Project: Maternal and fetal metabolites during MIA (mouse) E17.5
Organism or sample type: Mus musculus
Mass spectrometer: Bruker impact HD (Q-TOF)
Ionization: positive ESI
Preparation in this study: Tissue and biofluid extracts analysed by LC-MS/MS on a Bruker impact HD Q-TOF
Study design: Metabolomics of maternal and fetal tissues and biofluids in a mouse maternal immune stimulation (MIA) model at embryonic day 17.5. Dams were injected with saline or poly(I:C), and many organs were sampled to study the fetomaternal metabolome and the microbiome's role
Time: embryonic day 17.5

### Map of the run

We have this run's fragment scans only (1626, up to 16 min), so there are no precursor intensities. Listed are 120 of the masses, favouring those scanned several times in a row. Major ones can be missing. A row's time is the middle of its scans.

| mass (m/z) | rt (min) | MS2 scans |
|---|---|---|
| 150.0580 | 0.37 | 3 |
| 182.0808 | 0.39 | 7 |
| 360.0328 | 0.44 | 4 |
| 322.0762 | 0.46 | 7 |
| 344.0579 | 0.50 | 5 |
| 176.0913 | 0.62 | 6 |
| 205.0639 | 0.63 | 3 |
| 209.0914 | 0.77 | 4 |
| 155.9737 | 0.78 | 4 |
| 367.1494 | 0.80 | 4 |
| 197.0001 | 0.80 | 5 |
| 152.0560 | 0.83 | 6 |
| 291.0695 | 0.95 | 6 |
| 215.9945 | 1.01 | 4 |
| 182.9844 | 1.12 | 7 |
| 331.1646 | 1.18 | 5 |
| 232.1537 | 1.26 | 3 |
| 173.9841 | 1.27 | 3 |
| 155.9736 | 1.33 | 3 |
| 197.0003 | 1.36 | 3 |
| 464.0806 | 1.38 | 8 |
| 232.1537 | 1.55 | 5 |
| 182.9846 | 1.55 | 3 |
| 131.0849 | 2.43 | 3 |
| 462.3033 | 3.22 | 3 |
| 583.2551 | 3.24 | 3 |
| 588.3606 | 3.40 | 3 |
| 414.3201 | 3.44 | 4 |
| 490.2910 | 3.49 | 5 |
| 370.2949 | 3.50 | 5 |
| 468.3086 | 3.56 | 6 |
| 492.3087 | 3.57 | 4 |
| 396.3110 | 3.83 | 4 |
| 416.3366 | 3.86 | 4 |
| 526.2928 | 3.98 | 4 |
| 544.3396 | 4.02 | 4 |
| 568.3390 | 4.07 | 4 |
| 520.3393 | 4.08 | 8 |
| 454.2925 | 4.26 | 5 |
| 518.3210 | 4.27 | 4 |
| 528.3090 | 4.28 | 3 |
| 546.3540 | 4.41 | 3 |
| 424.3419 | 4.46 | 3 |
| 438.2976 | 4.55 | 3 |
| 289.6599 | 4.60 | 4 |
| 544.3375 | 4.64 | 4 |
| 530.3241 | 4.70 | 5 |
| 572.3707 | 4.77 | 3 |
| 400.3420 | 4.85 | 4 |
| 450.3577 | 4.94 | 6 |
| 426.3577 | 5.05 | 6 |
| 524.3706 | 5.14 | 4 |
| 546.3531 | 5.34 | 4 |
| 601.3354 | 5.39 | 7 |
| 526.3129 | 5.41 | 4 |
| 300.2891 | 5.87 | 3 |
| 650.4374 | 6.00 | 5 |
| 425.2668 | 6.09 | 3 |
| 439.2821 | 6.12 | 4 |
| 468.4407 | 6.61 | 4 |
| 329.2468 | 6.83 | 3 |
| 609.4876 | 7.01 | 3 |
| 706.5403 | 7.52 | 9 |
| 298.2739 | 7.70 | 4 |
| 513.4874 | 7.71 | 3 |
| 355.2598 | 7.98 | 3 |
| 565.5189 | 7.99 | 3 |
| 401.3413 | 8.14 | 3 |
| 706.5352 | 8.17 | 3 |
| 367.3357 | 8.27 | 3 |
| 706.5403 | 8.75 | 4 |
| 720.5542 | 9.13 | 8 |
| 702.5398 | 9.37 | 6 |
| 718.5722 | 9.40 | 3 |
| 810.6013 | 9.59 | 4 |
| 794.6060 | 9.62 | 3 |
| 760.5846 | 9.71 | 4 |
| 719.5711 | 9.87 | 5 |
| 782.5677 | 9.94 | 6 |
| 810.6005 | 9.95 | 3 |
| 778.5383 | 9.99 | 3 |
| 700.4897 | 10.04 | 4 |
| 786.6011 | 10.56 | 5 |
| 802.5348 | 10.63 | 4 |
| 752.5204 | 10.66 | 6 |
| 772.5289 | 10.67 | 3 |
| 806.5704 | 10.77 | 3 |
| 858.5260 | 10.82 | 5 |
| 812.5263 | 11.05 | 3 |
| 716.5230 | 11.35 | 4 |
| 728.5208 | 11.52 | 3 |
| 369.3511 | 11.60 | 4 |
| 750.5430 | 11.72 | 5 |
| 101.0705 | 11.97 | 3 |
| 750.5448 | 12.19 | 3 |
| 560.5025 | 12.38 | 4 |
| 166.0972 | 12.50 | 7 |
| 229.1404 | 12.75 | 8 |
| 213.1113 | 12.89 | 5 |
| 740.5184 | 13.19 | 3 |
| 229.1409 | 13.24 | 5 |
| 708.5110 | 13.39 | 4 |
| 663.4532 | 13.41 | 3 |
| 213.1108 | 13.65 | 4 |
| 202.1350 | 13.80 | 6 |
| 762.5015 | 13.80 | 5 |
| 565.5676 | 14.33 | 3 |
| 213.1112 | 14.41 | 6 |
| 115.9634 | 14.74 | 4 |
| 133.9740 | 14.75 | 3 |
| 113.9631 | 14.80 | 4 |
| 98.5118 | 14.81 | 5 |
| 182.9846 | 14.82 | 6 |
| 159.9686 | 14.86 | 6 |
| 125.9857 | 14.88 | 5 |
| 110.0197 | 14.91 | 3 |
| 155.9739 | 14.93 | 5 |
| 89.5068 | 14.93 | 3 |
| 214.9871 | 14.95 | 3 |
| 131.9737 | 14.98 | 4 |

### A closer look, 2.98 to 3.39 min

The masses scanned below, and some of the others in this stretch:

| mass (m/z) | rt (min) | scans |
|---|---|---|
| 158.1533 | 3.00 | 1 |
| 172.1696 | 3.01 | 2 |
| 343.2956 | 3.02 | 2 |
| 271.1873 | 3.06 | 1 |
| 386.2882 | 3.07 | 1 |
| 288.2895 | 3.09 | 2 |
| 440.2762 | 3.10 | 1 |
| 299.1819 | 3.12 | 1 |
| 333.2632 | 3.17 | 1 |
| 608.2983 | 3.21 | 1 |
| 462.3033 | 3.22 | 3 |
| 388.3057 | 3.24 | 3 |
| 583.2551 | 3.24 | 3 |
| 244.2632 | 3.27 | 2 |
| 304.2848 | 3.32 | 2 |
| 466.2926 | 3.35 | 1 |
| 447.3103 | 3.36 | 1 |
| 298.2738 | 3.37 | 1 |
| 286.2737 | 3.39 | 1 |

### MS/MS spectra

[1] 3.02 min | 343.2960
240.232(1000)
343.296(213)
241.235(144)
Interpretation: Composition C19H39N2O3+; not identified further. A better scan would help confirm this.
Assigned peaks: 240.232 C15H30NO+; 343.296 C19H39N2O3+ precursor

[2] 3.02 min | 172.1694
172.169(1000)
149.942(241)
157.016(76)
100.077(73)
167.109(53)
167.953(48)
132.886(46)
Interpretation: Tentative composition C10H22NO+.

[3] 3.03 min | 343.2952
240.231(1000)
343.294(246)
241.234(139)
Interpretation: Composition C19H39N2O3+; not identified further. Likely class: Carboxylic acids and derivatives.
Assigned peaks: 240.231 C15H30NO+; 343.294 C19H39N2O3+ precursor

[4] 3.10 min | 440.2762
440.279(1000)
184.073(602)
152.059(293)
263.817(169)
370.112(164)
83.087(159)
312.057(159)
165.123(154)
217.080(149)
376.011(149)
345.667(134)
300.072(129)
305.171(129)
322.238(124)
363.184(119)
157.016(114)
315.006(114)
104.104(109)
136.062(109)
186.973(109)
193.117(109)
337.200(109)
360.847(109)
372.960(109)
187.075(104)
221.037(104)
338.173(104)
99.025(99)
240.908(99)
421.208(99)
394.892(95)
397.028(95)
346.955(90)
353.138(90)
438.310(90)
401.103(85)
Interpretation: Tentative composition C20H43NO7P+.

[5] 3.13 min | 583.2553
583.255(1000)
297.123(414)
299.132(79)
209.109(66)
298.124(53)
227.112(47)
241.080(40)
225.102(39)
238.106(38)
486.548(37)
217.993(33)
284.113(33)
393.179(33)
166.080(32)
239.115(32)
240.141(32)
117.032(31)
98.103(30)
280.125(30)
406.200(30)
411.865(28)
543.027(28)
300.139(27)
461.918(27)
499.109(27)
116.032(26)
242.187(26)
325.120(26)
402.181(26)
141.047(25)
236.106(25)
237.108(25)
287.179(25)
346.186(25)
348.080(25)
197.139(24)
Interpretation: Tentative composition C33H35N4O6+.
Ranked candidates for C33H34N4O6 [M+H]+: C=CC1=C(C)C(=O)NC1=Cc1[nH]c(Cc2[nH]c3c(c2CCC(=O)O)C(C)C2=C(C=C)C(=O)NC2=C3)c(CCC(=O)O)c1C, p=13%; C=Cc1c(C=C2NC(=O)C(CCC(=O)O)=C2C)[nH]c(C=c2[nH]c(=CC3=NC(=O)C(CCC(=O)O)=C3C)c(C)c2C=C)c1C, p=3%; something else, p=84%
Assigned peaks: 197.139 C9H17N4O+; 225.102 C14H13N2O+; 236.106 C16H14NO+; 237.108 C8H17N2O6+; 238.106 C12H16NO4+; 284.113 C13H18NO6+; 287.179 C22H23+; 297.123 C17H17N2O3+; 300.139 C21H18NO+; 393.179 C23H25N2O4+; 402.181 C24H24N3O3+; 406.200 C25H28NO4+; 583.255 C33H35N4O6+ precursor

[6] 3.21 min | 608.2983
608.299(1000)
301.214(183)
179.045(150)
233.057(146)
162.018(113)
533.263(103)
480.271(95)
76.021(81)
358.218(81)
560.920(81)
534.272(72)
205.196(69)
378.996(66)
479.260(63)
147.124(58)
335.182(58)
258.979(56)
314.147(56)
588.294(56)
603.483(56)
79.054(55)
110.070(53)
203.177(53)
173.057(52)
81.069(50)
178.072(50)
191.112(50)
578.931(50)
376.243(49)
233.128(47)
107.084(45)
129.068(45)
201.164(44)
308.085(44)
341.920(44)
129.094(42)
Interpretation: Tentatively LTC4, CCCCCC=CCC=CC=CC=CC(SCC(NC(=O)CCC(N)C(=O)O)C(=O)NCC(=O)O)C(O)CCCC(=O)O or a related isomer (C30H47N3O9S, [M+H-H2O]+). Likely class: Carboxylic acids and derivatives.
Assigned peaks: 76.021 C2H6NS+; 79.054 C6H7+; 107.084 C8H11+; 179.045 C8H7N2O3+; 201.164 C15H21+; 233.128 C13H17N2O2+; 301.214 C18H27N3O+•; 308.085 C17H14N3OS+; 314.147 C14H22N2O6+•; 376.243 C17H34N3O6+; 534.272 C28H42N2O6S+•; 608.299 C30H46N3O8S+ precursor

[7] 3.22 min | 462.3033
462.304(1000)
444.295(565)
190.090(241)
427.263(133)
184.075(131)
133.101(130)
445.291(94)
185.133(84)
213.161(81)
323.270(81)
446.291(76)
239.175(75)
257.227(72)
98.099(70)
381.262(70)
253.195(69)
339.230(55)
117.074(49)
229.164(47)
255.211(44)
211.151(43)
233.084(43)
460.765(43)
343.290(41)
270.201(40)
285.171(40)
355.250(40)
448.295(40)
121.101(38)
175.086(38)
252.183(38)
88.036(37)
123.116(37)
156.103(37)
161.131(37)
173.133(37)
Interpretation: By mass alone: 161.131 C12H17+, 133.101 C10H13+, 123.116 C9H15+, 121.101 C9H13+. Formula: undetermined. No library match.

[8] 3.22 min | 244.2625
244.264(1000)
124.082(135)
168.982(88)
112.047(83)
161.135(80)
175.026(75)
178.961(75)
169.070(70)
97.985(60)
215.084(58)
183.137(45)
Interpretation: Tentative composition C15H34NO+. A better scan would help confirm this.

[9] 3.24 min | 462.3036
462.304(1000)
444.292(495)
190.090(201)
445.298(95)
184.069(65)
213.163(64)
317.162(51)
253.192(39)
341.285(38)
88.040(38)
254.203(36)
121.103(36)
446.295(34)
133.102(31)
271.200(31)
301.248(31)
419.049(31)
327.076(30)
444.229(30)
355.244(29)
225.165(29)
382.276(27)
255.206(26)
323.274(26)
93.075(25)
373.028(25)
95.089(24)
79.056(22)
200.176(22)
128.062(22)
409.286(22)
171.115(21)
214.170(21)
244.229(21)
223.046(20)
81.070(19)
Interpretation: Tentative composition C27H44NO3S+.
Assigned peaks: 88.040 C3H6NO2+; 133.102 C10H13+; 190.090 C8H16NO2S+; 213.163 C16H21+; 225.165 C17H21+; 323.274 C24H35+; 355.244 C24H35S+; 382.276 C22H40NO2S+; 444.292 C27H42NO2S+; 462.304 C27H44NO3S+ precursor

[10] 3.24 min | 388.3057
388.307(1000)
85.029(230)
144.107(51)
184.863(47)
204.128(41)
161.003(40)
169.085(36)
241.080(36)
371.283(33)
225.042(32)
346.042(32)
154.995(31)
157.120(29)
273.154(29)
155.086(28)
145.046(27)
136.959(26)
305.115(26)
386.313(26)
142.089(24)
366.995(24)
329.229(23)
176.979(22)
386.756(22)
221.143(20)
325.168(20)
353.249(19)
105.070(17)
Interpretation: Tentative composition C21H42NO5+.

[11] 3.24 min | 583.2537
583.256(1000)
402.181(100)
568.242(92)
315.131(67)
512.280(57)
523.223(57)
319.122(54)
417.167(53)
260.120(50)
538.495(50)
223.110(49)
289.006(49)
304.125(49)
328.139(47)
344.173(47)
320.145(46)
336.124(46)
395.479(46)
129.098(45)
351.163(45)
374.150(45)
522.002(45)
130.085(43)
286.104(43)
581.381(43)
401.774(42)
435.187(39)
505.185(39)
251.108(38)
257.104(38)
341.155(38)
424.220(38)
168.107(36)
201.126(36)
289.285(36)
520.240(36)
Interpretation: Tentative composition C33H35N4O6+. A better scan would help confirm this.

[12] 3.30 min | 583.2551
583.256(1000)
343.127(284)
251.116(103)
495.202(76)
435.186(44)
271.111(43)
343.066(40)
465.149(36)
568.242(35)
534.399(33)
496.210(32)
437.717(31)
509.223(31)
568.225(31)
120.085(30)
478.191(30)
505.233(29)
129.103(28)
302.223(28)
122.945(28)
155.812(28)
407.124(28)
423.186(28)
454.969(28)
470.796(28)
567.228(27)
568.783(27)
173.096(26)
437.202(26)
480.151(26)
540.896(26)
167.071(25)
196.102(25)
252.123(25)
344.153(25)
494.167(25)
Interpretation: Tentative composition C33H35N4O6+. A better scan would help confirm this.
Assigned peaks: 173.096 C12H13O+; 251.116 C16H15N2O+; 252.123 C13H18NO4+; 271.111 C20H15O+; 343.066 C15H11N4O6+; 343.127 C18H19N2O5+; 407.124 C22H19N2O6+; 423.186 C31H23N2+; 435.186 C32H23N2+; 437.202 C32H25N2+; 495.202 C29H27N4O4+; 496.210 C31H30NO5+; 505.233 C29H33N2O6+; 583.256 C33H35N4O6+ precursor

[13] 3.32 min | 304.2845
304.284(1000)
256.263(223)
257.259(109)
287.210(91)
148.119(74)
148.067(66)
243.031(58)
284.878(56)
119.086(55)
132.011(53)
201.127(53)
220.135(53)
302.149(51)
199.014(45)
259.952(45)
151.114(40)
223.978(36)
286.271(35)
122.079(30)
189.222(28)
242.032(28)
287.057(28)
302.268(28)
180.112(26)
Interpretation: Tentative composition C17H38NO3+.

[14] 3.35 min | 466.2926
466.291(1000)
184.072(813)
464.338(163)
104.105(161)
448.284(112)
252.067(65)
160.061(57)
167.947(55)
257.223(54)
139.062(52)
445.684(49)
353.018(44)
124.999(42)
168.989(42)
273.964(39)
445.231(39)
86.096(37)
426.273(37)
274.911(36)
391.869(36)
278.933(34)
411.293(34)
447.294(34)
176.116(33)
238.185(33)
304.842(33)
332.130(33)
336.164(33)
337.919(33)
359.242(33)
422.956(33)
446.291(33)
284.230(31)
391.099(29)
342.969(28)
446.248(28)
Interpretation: Tentatively the lipid LPC 14:1 (C22H44NO7P, [M+H]+).
Assigned peaks: 86.096 C5H12N+; 124.999 C2H6O4P+; 168.989 C3H6O6P+; 184.072 C5H15NO4P+; 466.291 C22H45NO7P+ precursor

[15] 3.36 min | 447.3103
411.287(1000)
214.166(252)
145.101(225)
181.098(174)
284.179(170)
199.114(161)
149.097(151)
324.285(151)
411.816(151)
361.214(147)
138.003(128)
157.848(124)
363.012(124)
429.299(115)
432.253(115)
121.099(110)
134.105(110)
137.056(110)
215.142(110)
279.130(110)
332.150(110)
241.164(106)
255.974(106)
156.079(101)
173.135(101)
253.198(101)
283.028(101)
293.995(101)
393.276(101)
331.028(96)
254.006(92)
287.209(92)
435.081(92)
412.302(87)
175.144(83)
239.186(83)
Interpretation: Composition C27H43O5+; not identified further.

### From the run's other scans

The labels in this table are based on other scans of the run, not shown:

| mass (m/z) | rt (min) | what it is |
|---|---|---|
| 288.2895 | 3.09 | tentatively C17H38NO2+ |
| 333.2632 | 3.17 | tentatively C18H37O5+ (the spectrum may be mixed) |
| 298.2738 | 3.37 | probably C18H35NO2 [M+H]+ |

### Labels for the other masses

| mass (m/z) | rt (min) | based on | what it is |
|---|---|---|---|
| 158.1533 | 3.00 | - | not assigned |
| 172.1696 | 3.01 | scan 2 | tentatively C10H22NO+ |
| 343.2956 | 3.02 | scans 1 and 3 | probably C19H39N2O3+ |
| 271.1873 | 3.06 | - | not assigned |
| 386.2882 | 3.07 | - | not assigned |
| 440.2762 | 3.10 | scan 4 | tentatively C20H43NO7P+ |
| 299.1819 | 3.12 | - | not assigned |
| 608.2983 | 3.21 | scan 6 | tentatively LTC4 or an isomer, C30H47N3O9S [M+H-H2O]+ |
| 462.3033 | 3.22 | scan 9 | tentatively C27H44NO3S+ |
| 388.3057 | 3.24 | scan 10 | tentatively C21H42NO5+ |
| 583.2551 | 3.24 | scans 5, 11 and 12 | tentatively C33H35N4O6+ |
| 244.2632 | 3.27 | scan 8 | tentatively C15H34NO+ |
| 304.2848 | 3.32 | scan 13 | tentatively C17H38NO3+ |
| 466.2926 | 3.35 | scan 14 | tentatively LPC 14:1, C22H44NO7P [M+H]+ |
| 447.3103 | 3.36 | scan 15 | probably C27H43O5+ |
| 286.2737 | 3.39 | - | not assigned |